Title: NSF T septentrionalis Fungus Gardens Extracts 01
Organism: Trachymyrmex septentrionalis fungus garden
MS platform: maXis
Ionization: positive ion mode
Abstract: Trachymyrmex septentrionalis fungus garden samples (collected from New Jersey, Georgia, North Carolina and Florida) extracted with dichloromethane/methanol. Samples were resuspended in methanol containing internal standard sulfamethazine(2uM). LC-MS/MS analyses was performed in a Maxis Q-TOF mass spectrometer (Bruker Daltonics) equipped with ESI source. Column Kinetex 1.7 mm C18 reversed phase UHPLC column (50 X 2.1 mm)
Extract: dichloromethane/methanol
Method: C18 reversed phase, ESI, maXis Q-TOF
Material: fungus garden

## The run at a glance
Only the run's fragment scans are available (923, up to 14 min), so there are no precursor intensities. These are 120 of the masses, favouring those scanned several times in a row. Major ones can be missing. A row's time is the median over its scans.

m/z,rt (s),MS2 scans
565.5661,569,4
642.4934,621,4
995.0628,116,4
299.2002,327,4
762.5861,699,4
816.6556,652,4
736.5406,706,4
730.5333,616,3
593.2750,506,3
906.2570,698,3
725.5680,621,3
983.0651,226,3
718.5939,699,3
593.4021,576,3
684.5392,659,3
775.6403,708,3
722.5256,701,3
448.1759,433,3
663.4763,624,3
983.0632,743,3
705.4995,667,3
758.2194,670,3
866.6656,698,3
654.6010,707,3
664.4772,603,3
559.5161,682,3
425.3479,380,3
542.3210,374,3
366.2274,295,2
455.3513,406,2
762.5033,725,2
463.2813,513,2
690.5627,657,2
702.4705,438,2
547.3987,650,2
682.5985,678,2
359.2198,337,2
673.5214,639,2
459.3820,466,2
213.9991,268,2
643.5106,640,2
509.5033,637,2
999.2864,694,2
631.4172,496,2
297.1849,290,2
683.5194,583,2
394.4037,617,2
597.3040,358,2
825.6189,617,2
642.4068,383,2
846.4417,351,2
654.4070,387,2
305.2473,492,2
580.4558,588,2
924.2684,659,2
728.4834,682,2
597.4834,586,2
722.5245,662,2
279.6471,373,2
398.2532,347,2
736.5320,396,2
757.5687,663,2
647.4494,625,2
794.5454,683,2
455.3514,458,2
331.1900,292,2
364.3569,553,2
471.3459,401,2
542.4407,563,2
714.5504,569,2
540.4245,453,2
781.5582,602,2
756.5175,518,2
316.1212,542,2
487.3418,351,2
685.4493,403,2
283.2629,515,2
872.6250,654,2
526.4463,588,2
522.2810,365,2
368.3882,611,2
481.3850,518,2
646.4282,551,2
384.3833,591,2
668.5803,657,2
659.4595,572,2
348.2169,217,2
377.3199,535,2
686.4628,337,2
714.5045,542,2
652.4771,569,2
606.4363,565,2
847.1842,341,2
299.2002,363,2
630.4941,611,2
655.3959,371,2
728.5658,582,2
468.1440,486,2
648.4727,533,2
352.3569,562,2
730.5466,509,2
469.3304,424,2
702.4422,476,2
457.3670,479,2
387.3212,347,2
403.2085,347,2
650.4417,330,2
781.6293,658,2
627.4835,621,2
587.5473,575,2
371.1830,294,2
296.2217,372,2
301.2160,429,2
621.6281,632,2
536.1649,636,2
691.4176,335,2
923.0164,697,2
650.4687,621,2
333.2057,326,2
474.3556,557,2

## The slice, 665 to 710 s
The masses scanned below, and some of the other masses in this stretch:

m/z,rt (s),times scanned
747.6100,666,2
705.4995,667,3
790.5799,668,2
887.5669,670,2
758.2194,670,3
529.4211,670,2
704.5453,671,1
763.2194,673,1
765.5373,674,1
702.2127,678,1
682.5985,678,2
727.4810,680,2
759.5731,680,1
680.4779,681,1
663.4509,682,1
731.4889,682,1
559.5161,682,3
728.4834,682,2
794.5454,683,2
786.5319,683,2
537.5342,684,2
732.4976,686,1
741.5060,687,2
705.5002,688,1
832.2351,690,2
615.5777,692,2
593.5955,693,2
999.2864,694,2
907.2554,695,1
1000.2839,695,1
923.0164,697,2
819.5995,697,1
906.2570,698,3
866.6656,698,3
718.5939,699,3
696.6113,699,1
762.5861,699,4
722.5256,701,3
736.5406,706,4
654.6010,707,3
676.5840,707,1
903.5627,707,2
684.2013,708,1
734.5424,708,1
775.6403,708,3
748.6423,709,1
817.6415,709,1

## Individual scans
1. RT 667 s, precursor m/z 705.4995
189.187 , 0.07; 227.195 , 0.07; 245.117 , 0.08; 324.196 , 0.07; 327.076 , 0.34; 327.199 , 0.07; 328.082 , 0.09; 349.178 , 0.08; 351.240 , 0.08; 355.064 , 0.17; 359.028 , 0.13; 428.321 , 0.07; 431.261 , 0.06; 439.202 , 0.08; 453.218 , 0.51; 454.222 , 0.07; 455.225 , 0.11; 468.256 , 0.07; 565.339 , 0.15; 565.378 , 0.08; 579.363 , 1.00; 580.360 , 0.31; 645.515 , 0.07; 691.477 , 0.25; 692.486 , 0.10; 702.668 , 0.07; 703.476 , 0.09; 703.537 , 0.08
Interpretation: Ion formula probably C45H70O4P+. A better scan would help confirm this.

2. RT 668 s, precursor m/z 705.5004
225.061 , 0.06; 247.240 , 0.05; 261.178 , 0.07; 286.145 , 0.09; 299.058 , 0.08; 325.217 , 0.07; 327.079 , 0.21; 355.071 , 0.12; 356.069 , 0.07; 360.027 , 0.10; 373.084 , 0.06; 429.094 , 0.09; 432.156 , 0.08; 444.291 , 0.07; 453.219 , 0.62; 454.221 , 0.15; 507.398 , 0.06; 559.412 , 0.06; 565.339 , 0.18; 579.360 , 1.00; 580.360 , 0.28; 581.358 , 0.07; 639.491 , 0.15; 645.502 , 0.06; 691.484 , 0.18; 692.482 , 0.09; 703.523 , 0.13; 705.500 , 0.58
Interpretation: Ion formula probably C45H70O4P+.
Peak formulas, by exact mass:
  705.500 C45H70O4P+ (precursor)
  691.484 C44H68O4P+
  639.491 C41H68O3P+
  579.360 C36H52O4P+
  453.219 C27H34O4P+
Chance of each structure for C45H69O4P [M+H]+:
  tris(2-nonylphenyl) phosphate, CCCCCCCCCc1ccccc1OP(=O)(Oc1ccccc1CCCCCCCCC)Oc1ccccc1CCCCCCCCC, p=18%
  something else, p=82%

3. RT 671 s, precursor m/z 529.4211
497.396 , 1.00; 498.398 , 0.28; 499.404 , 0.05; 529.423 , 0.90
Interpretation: Precursor loses CH4O to 497.396. Candidate ion formulas, none certain: C29H57N2O6+ 0.20. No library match.

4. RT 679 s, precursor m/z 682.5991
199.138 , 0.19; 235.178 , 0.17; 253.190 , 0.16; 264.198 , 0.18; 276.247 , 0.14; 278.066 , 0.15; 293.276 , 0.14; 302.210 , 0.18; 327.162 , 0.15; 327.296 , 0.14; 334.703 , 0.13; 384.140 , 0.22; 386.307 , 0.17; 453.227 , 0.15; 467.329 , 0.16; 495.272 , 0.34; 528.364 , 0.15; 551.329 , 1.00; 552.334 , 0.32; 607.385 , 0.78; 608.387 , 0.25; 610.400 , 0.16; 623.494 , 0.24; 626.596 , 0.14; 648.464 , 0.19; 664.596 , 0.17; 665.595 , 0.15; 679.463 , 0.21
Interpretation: Ion formula probably C41H80NO6+. A better scan would help confirm this. Much of the strong signal is not assigned to this ion.

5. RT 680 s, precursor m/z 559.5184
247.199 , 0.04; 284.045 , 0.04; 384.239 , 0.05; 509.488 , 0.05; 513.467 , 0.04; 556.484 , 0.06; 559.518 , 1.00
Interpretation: Ion formula probably C34H68N2NaO2+. This ion alone may not settle the call.

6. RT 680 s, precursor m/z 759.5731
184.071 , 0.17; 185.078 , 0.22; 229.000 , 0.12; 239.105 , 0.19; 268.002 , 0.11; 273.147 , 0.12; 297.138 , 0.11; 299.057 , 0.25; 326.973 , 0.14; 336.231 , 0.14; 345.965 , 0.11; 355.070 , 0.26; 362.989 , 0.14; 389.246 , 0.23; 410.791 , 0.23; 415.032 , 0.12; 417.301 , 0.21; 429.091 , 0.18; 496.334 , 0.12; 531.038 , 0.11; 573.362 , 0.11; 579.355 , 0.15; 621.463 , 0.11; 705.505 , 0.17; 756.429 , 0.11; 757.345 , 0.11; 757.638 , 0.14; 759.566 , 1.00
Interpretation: Ion formula probably C42H81NO8P+. What was isolated is the M+1 isotope of that ion.

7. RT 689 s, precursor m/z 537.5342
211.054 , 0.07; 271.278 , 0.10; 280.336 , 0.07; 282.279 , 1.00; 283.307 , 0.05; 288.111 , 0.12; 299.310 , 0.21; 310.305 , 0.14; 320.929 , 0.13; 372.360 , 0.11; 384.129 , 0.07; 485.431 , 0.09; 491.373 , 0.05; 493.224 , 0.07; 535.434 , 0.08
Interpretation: C34H69N2O2+; most likely C34H68N2O2 as [M+H]+. No structure assigned.
Peak formulas, by exact mass:
  282.279 C18H36NO+
Chance of each structure for C34H68N2O2 [M+H]+:
  N-[2-(hexadecanoylamino)ethyl]hexadecanamide, CCCCCCCCCCCCCCCC(=O)NCCNC(=O)CCCCCCCCCCCCCCC, p=46%
  2-hexyl-N-[2-(2-hexyldecanoylamino)ethyl]decanamide, CCCCCCCCC(CCCCCC)C(=O)NCCNC(=O)C(CCCCCC)CCCCCCCC, p=6%
  something else, p=48%

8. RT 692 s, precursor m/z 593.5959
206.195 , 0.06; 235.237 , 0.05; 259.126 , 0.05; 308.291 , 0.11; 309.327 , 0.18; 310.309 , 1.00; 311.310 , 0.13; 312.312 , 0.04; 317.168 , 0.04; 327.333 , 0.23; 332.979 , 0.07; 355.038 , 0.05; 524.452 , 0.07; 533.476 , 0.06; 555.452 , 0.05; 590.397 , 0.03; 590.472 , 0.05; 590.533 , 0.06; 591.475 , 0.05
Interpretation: C38H77N2O2+; most likely C38H76N2O2 as [M+H]+. No structure assigned. A better scan would help confirm this.
Peak formulas, by exact mass:
  310.309 C20H40NO+
  309.327 C20H41N2+
Chance of each structure for C38H76N2O2 [M+H]+:
  CCCCCCCCCCCCCCCCCC(=O)NCCNC(=O)CCCCCCCCCCCCCCCCC, p=41%
  CC(C)CCCCCCCCCCCCCCC(=O)NCCNC(=O)CCCCCCCCCCCCCCC(C)C, p=7%
  something else, p=52%

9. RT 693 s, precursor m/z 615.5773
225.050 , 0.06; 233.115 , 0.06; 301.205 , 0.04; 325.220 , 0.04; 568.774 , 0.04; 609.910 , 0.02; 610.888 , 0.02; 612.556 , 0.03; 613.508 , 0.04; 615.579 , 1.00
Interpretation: Elutes with scan 8, and together they fit one molecule, C38H76N2O2, as [M+H]+ there and [M+Na]+ here. That would make the ion C38H76N2NaO2+.

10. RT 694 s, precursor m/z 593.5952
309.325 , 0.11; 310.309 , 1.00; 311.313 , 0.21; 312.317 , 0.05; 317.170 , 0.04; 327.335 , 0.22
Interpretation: C38H77N2O2+; most likely C38H76N2O2 as [M+H]+. No structure assigned. A better scan would help confirm this.
Peak formulas, by exact mass:
  310.309 C20H40NO+
  309.325 C20H41N2+
Chance of each structure for C38H76N2O2 [M+H]+:
  CCCCCCCCCCCCCCCCCC(=O)NCCNC(=O)CCCCCCCCCCCCCCCCC, p=35%
  CC(C)CCCCCCCCCCCCCCC(=O)NCCNC(=O)CCCCCCCCCCCCCCC(C)C, p=4%
  something else, p=61%

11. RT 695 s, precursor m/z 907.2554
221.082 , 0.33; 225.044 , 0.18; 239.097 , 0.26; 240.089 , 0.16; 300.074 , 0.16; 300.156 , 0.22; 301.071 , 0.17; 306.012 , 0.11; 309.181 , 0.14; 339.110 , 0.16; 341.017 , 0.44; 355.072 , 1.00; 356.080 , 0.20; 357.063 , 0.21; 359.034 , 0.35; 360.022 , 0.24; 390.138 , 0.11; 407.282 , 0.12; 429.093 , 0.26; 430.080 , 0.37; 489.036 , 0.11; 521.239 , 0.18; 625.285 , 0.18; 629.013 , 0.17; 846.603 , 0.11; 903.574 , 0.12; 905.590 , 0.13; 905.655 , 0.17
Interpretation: Likely siloxane background ion. A better scan would help confirm this.

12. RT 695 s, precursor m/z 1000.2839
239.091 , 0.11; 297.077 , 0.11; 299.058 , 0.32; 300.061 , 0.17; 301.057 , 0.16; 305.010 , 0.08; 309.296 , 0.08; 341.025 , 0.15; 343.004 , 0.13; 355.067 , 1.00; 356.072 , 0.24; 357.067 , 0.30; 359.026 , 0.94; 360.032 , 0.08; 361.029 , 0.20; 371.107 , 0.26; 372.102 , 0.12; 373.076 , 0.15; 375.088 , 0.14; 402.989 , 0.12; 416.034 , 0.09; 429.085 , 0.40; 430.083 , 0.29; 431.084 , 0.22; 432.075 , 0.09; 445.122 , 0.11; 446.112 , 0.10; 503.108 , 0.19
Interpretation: Likely siloxane background ion. A better scan would help confirm this.

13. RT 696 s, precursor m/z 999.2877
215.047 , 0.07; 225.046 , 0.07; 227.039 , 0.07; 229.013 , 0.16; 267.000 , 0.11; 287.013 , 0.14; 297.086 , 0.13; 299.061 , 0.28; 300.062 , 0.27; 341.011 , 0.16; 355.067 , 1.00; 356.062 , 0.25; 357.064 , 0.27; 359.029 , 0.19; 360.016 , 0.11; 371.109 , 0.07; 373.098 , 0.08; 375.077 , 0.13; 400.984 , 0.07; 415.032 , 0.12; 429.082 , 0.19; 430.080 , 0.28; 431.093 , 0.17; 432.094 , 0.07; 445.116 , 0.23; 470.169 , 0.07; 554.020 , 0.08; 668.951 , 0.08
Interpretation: Likely siloxane background ion. A better scan would help confirm this.

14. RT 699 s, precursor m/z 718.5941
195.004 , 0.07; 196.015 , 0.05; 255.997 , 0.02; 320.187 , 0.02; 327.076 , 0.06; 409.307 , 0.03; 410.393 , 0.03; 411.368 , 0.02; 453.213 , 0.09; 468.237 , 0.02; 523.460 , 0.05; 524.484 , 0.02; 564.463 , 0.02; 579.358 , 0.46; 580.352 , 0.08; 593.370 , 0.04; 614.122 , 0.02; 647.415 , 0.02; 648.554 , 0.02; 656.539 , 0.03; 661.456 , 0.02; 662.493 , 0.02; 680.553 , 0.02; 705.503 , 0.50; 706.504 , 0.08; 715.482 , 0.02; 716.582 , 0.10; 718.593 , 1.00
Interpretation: The ion is C42H81NNaO6+. This ion alone may not settle the call.

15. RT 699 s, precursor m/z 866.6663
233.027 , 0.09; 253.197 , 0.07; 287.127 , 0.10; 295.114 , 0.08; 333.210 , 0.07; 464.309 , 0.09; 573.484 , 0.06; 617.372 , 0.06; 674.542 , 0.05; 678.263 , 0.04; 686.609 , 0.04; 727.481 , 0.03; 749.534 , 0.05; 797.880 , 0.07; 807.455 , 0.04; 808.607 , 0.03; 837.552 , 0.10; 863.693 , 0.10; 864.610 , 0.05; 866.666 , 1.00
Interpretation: Ion formula probably C48H93NNaO10+. This ion alone may not settle the call.

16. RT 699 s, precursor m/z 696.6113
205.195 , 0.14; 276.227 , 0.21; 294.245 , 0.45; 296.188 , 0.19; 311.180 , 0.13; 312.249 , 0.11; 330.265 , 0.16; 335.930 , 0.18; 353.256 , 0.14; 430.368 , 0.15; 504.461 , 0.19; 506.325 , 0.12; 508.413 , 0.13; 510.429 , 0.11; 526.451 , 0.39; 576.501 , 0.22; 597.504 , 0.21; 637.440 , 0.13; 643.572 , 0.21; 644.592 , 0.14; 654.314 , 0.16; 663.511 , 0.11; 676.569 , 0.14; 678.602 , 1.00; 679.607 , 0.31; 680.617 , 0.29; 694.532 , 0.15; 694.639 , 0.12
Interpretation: Ion formula probably C42H82NO6+.

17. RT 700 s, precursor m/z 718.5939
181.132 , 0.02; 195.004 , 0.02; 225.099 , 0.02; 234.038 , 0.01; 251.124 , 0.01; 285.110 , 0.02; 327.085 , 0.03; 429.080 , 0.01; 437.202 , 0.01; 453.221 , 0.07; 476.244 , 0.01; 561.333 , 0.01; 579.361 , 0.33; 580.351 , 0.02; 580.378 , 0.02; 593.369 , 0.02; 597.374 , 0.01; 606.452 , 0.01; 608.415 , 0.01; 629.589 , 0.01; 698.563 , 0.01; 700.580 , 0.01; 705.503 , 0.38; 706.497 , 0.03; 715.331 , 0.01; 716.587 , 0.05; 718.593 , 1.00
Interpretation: The ion is C42H81NNaO6+. This ion alone may not settle the call.

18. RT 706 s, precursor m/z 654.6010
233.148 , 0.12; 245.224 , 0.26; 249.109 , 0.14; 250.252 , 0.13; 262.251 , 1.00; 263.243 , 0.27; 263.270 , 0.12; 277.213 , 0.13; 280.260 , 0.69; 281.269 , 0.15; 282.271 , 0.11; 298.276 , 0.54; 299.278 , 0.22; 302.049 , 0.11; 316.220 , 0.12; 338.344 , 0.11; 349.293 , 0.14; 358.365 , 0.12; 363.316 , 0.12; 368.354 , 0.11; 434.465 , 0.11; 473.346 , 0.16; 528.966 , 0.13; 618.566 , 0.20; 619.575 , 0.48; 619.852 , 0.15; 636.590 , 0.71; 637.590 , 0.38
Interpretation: The ion is C40H80NO5+. Much of the strong signal is not assigned to this ion.

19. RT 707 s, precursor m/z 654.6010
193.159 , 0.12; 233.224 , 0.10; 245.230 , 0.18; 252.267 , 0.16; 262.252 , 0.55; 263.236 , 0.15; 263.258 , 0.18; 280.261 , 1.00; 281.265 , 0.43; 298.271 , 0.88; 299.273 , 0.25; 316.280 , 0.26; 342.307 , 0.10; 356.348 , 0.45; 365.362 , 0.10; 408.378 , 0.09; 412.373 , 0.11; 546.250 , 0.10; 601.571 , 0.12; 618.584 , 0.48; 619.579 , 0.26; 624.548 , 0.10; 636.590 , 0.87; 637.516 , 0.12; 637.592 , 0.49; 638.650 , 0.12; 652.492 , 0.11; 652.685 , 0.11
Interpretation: Ion formula probably C40H80NO5+. A better scan would help confirm this.

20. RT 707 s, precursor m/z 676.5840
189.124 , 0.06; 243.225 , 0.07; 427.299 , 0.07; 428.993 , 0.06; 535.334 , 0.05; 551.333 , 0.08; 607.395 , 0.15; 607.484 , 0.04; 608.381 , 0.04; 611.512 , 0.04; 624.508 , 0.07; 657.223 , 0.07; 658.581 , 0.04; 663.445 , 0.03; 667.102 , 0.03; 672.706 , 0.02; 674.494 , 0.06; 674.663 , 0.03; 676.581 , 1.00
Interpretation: Ion formula probably C40H79NNaO5+. This ion alone may not settle the call.

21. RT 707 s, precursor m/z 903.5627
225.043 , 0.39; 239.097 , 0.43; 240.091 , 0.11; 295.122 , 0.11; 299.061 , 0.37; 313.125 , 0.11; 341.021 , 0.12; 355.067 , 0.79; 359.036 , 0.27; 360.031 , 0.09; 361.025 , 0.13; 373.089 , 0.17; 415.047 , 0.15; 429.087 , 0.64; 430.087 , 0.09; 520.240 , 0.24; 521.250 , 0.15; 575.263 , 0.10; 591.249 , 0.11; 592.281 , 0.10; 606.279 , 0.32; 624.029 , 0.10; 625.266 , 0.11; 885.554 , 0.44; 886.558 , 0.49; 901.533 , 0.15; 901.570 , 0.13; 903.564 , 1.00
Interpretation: The ion is C55H75N4O7+. A better scan would help confirm this.
Peak formulas, by exact mass:
  903.564 C55H75N4O7+ (precursor)
  886.558 C55H74N4O6+•
  885.554 C55H73N4O6+
  625.266 C35H37N4O7+
  592.281 C36H38N3O5+
  591.249 C36H35N2O6+
  521.250 C29H35N3O6+•
  355.067 C16H11N4O6+
  313.125 C13H19N3O6+•
  295.122 C21H15N2+

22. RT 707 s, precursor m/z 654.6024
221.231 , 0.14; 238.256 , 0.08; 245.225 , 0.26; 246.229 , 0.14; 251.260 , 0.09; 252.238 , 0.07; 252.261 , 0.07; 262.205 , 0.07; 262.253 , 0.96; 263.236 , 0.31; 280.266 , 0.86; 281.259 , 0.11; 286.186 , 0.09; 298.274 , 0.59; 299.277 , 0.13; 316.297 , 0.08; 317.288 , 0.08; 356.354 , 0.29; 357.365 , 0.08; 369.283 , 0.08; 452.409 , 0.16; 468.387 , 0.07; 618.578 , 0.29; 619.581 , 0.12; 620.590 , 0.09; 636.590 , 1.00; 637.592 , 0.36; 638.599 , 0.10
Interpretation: C40H80NO5+; most likely C40H79NO5 as [M+H]+. No structure assigned. A better scan would help confirm this.
Peak formulas, by exact mass:
  636.590 C40H78NO4+
  452.409 C28H54NO3+
  298.274 C18H36NO2+
  263.236 C18H31O+
  262.253 C18H32N+
  245.225 C18H29+

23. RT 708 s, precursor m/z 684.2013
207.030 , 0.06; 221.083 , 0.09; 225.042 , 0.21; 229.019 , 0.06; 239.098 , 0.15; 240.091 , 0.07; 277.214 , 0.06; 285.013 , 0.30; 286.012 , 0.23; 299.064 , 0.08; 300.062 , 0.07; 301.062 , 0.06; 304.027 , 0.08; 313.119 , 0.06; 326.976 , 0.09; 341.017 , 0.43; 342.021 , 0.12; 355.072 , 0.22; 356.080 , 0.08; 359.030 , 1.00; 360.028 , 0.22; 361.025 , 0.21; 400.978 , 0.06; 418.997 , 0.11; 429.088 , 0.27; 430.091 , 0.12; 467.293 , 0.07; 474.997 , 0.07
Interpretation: Likely siloxane background ion. A better scan would help confirm this.

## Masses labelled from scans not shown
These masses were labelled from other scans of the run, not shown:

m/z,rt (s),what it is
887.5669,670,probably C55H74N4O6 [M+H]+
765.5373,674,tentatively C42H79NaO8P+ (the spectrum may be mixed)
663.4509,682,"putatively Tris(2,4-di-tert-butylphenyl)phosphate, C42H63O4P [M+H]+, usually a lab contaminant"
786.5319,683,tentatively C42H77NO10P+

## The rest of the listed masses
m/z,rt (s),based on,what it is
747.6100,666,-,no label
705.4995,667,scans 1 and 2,tentatively C45H70O4P+
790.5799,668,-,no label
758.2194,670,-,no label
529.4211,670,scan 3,no label
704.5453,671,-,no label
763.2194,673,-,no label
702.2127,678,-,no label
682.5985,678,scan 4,tentatively C41H80NO6+ (the spectrum may be mixed)
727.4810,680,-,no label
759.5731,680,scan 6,perhaps an isotope peak of C42H81NO8P+
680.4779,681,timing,"probably [M+NH4]+ of the molecule that gives 663.4509 (putatively Tris(2,4-di-tert-butylphenyl)phosphate), usually a lab contaminant"
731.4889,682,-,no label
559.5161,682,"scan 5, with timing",probably [M+Na]+ of the molecule that gives 537.5342 (C34H68N2O2)
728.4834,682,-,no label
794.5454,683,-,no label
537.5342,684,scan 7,probably C34H68N2O2 [M+H]+
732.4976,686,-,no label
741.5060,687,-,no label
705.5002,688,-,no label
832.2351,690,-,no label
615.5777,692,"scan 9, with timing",probably [M+Na]+ of the molecule that gives 593.5955 (C38H76N2O2)
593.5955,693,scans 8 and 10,probably C38H76N2O2 [M+H]+
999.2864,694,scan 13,probably a siloxane background ion
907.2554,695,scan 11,probably a siloxane background ion
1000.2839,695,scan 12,probably a siloxane background ion
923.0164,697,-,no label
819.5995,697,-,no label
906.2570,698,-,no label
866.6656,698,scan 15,tentatively C48H93NNaO10+
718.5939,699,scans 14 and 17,probably C42H81NNaO6+
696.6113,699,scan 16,tentatively C42H82NO6+
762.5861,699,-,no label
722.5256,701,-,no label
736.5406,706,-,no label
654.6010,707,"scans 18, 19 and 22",probably C40H79NO5 [M+H]+
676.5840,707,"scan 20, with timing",probably [M+Na]+ of the molecule that gives 654.6010 (C40H79NO5)
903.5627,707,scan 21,probably C55H75N4O7+
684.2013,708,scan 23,probably a siloxane background ion
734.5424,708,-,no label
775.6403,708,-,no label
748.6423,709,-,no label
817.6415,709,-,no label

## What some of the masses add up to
- At 682 s, 2 masses probably come from one molecule, putatively Tris(2,4-di-tert-butylphenyl)phosphate (C42H63O4P), usually a lab contaminant: 663.4509 [M+H]+ and 680.4779 [M+NH4]+.
- At 684 s, 2 masses probably come from one molecule, C34H68N2O2: 537.5342 [M+H]+ and 559.5161 [M+Na]+.
- At 693 s, 2 masses probably come from one molecule, C38H76N2O2: 593.5955 [M+H]+ and 615.5777 [M+Na]+.
- At 707 s, 2 masses probably come from one molecule, C40H79NO5: 654.6010 [M+H]+ and 676.5840 [M+Na]+.